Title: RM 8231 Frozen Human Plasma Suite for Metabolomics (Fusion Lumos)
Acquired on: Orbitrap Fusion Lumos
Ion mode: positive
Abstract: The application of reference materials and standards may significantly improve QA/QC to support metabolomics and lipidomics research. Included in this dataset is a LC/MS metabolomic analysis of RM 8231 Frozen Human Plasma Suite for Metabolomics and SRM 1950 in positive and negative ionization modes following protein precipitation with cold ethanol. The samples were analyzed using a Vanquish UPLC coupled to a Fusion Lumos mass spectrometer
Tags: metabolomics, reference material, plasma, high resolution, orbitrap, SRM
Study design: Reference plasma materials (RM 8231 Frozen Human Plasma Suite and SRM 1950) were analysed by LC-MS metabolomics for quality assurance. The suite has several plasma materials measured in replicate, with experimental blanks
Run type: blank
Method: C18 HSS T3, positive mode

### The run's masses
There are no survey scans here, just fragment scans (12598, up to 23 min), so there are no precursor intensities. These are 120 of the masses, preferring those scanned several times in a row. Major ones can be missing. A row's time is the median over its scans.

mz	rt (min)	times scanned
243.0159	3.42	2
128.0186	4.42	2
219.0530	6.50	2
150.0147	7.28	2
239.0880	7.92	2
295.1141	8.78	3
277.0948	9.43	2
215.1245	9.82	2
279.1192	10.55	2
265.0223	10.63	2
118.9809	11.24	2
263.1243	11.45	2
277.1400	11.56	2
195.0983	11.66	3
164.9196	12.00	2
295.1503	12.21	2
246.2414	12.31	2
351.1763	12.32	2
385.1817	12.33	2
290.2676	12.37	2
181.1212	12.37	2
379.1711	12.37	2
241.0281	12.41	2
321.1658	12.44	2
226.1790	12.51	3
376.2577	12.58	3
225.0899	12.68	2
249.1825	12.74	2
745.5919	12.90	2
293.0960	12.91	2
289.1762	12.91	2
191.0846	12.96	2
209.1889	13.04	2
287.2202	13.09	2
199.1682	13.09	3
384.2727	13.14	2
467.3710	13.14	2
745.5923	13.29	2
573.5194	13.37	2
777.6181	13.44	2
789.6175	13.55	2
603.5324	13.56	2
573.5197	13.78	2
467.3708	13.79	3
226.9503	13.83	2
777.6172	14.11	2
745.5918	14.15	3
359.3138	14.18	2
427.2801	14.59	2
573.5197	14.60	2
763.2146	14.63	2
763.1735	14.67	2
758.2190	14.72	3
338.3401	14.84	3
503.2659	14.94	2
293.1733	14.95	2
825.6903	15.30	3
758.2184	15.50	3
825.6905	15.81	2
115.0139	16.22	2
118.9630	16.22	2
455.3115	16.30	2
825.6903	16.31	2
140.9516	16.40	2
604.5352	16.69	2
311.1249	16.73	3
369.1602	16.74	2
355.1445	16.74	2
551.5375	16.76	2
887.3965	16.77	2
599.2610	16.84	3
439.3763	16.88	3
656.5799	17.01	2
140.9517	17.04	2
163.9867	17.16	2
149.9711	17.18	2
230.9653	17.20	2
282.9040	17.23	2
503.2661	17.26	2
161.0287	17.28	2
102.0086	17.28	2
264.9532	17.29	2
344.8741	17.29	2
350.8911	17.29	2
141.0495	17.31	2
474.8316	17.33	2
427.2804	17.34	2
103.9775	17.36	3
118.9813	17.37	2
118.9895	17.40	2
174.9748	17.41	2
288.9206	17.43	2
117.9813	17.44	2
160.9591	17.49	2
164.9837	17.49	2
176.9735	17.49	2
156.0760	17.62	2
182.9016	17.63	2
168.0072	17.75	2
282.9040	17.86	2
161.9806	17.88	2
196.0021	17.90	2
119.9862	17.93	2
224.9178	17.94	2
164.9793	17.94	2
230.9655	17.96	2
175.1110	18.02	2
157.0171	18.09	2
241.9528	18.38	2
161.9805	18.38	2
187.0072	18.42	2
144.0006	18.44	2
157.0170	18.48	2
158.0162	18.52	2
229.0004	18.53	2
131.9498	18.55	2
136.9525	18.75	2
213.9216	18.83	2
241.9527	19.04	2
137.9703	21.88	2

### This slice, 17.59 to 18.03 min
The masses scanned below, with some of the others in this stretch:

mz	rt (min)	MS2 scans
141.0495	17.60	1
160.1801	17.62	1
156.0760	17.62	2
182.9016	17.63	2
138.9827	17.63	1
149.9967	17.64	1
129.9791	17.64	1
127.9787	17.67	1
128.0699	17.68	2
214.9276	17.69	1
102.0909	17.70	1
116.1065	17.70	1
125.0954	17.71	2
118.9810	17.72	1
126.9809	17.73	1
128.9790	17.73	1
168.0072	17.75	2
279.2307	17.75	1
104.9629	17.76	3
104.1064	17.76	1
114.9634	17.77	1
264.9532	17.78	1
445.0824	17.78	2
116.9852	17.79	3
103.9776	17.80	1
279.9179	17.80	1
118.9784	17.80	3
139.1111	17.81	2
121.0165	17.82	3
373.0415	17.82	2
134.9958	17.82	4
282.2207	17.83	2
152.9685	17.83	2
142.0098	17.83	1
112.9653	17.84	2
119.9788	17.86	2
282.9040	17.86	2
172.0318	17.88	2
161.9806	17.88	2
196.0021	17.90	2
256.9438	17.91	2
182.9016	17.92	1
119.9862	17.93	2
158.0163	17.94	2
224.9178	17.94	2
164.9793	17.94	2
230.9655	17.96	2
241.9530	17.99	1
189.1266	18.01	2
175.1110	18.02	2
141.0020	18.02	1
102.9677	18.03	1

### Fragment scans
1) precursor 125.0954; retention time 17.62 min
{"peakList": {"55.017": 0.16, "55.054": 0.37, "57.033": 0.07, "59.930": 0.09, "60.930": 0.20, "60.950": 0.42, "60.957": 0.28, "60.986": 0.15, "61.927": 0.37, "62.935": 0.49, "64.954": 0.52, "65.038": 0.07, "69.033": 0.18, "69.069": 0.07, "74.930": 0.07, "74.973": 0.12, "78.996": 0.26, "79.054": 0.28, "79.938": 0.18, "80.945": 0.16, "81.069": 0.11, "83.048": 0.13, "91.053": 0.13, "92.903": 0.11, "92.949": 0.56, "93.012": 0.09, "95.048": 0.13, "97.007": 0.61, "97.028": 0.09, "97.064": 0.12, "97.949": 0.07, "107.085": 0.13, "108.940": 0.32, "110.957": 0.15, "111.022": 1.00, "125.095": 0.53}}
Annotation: Likely formula C8H12O ([M+H]+, ion C8H13O+). Some main peaks are unassigned, so the spectrum may be mixed.

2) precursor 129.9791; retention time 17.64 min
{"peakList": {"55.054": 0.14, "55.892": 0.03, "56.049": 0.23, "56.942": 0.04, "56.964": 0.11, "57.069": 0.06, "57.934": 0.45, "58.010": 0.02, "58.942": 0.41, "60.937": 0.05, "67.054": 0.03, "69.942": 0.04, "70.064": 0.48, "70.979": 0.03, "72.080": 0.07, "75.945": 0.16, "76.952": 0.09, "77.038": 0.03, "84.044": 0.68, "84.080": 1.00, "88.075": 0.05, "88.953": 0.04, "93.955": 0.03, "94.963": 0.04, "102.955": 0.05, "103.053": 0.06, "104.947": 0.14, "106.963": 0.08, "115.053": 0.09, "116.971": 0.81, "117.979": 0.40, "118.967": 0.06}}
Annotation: Reads as nickel adduct ion (NiC3H6NO+). Estimated probability 0.87.

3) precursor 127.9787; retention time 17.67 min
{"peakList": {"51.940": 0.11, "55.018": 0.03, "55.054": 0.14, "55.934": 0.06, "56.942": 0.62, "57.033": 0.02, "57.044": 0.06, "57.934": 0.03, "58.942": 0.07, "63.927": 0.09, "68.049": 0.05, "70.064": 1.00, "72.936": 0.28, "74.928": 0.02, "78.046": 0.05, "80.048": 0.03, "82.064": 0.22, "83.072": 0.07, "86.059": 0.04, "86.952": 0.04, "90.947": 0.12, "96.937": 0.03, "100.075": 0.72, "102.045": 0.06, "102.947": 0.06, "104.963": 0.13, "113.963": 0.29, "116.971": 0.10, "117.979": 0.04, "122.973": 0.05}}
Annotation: No formula scored well. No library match.

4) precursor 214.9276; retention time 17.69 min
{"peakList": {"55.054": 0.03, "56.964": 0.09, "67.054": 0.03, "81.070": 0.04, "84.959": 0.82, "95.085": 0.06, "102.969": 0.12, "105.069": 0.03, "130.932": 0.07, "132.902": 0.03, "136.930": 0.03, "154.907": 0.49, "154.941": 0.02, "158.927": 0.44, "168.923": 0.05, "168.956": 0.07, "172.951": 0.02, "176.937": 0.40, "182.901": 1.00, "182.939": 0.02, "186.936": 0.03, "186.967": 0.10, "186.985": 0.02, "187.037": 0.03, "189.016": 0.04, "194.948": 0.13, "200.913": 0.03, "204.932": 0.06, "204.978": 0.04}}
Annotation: Reads as inorganic or metal-containing ion. Estimated probability 0.80.

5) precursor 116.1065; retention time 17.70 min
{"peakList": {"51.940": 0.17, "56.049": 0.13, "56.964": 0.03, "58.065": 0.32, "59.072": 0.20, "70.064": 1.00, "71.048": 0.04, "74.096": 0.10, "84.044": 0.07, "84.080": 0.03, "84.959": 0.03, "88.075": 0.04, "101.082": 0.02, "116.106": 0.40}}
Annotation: The ion is C6H14NO+. Estimated probability 1.00.
Annotated peaks:
  116.106 C6H14NO+ (precursor)
  74.096 C4H12N+ (loss of C2H2O)
  70.064 C4H8N+ (loss of C2H6O)
  58.065 C3H8N+ (loss of C3H6O)
  56.049 C3H6N+ (loss of C3H8O)

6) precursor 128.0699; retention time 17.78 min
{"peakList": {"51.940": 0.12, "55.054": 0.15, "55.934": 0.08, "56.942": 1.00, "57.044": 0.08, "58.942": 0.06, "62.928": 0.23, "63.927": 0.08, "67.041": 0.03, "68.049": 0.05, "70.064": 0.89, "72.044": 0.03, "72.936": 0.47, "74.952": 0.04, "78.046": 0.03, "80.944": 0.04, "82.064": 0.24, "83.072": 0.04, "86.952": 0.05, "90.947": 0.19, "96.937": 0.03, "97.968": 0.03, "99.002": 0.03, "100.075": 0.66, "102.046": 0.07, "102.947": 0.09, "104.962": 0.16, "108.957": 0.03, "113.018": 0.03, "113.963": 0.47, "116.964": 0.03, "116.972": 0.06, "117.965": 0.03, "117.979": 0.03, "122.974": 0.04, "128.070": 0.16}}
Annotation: Losses from the precursor: CO to 100.075, CH2O2 to 82.064. Low-mass fragments fit 82.064 C5H8N+, 70.064 C4H8N+, 68.049 C4H6N+, 57.044 C2H5N2+, 55.054 C4H7+. No formula scored well. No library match.

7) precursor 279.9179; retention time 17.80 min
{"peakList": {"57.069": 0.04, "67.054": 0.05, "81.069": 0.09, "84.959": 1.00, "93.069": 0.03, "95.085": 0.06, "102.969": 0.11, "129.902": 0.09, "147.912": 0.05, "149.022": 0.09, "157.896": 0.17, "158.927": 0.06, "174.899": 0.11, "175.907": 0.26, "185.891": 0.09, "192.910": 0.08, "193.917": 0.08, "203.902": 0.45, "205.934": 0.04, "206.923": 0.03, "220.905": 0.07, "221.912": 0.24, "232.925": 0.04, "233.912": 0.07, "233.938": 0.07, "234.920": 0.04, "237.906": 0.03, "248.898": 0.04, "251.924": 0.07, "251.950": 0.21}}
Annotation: Reads as inorganic or metal-containing ion. Estimated probability 0.65.

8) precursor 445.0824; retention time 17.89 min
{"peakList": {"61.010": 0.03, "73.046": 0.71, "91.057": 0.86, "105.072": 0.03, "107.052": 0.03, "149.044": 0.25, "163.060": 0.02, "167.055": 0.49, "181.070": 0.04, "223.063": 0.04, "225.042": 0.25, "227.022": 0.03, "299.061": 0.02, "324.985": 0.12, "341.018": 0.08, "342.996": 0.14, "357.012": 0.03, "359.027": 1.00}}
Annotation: Reads as siloxane background ion. Estimated probability 0.95.

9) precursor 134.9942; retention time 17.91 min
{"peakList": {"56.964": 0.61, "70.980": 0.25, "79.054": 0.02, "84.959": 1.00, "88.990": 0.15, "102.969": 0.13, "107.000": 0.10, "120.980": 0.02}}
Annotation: Reads as inorganic or metal-containing ion. Estimated probability 0.80.

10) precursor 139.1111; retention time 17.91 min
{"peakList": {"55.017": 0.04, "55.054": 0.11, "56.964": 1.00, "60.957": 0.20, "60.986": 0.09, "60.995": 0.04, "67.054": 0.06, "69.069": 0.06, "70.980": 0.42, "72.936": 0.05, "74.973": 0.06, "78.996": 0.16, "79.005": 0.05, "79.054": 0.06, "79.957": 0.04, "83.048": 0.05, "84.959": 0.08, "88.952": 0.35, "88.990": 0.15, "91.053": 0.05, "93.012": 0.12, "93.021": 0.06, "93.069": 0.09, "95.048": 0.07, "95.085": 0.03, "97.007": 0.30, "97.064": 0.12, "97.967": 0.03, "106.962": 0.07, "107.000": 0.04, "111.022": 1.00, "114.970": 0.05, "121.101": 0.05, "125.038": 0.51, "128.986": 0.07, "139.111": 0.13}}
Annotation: Ion formula probably C9H15O+. The call may need more than this one scan. Some main peaks are unassigned, so the spectrum may be mixed.

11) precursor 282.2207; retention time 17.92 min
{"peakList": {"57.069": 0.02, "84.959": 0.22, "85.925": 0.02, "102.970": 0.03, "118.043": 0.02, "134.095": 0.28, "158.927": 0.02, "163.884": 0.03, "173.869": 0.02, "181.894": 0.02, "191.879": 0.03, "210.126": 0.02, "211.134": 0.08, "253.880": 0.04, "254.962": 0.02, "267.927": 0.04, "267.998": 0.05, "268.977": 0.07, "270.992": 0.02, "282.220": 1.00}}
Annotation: The ion is C20H28N+.

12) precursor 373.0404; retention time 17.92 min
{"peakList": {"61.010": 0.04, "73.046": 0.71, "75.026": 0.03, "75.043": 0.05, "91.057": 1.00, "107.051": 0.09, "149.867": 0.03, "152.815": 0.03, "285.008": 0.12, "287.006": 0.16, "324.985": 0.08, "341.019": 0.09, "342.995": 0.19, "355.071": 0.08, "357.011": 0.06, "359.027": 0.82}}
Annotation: Reads as siloxane background ion. Estimated probability 0.95.

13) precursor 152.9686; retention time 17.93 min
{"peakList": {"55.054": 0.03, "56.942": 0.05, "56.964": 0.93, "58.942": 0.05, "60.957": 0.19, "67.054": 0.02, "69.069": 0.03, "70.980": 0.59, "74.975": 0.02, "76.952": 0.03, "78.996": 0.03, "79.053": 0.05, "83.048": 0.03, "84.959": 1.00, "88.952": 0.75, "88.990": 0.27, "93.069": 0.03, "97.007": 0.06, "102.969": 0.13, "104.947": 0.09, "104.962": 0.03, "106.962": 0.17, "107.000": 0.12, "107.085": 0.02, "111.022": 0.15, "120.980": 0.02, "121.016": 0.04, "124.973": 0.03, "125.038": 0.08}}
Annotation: Losses from the precursor: CH2O2 to 106.962, CH2O2 + H2O to 88.952. No formula scored well. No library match.

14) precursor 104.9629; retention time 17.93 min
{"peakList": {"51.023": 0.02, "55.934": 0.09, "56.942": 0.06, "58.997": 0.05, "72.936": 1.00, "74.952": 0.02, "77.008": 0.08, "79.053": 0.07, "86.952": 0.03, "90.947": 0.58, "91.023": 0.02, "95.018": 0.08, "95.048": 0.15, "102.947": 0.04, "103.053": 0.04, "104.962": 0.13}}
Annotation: Reads as inorganic or metal-containing ion. Estimated probability 0.80.

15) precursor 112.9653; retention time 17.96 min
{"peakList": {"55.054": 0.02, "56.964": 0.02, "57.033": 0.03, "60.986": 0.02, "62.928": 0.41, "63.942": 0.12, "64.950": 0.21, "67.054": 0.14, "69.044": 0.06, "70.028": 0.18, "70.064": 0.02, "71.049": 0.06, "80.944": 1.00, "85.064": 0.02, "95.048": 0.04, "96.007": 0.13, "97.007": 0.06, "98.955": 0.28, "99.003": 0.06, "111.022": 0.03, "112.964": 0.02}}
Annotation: No formula scored well. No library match.

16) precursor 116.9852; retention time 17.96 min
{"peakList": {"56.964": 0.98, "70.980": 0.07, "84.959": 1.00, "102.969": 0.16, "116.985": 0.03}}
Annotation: Reads as inorganic or metal-containing ion. Estimated probability 0.80.

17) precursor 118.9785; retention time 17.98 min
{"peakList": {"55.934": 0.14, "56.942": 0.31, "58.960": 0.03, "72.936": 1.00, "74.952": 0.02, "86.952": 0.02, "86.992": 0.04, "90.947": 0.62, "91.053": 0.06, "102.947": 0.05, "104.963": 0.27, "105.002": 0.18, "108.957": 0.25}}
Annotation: Reads as iron adduct ion (FeC2H7O2+). Estimated probability 0.97.

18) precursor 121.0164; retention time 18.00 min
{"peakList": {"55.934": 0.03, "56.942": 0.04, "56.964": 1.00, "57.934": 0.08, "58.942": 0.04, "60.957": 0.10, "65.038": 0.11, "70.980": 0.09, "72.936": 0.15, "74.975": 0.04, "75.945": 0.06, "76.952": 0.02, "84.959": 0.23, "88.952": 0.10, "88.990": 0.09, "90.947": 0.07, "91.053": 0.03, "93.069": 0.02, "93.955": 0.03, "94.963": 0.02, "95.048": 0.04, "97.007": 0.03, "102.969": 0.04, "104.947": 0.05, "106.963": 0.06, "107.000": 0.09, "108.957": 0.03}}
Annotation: Reads as calcium adduct ion (CaC2H9O3+). Estimated probability 0.84.

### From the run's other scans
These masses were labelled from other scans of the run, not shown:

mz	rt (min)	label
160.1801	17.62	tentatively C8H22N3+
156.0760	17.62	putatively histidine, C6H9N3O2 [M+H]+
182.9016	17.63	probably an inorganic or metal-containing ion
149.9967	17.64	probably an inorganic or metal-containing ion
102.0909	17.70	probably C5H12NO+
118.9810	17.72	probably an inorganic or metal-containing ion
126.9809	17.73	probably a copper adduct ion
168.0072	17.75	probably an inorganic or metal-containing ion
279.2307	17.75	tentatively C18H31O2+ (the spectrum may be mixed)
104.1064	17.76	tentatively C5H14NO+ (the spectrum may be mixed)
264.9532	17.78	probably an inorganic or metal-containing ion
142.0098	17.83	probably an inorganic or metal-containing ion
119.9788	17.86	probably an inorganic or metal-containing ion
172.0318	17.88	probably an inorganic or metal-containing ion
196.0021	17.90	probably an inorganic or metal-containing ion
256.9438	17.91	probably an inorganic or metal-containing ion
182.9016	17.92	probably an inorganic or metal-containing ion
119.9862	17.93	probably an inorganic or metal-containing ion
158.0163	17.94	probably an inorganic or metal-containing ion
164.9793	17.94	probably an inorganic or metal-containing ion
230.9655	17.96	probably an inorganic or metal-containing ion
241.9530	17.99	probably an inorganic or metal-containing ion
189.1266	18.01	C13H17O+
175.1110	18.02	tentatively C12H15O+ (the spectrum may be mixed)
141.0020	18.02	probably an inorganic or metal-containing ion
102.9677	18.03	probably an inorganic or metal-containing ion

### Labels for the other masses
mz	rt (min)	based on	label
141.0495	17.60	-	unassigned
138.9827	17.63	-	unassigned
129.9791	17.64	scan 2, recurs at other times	probably a nickel adduct ion (perhaps background, or a peak's tail)
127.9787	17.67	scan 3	unassigned
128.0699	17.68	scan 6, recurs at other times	unassigned (perhaps background, or a peak's tail)
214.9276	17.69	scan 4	probably an inorganic or metal-containing ion
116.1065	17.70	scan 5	C6H14NO+
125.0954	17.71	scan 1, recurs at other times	probably C8H12O [M+H]+ (the spectrum may be mixed) (perhaps background, or a peak's tail)
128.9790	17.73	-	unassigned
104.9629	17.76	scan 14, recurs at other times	probably an inorganic or metal-containing ion (perhaps background, or a peak's tail)
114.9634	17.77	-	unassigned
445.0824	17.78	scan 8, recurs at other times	probably a siloxane background ion (perhaps background, or a peak's tail)
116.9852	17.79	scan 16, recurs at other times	probably an inorganic or metal-containing ion (perhaps background, or a peak's tail)
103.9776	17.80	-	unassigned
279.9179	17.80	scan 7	probably an inorganic or metal-containing ion
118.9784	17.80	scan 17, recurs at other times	probably an iron adduct ion (perhaps background, or a peak's tail)
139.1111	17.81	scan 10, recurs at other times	tentatively C9H15O+ (the spectrum may be mixed) (perhaps background, or a peak's tail)
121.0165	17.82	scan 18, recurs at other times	probably a calcium adduct ion (perhaps background, or a peak's tail)
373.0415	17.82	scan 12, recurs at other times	probably a siloxane background ion (perhaps background, or a peak's tail)
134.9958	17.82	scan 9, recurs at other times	probably an inorganic or metal-containing ion (perhaps background, or a peak's tail)
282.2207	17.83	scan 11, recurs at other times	probably C20H28N+ (perhaps background, or a peak's tail)
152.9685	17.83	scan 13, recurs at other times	unassigned (perhaps background, or a peak's tail)
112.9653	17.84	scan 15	unassigned
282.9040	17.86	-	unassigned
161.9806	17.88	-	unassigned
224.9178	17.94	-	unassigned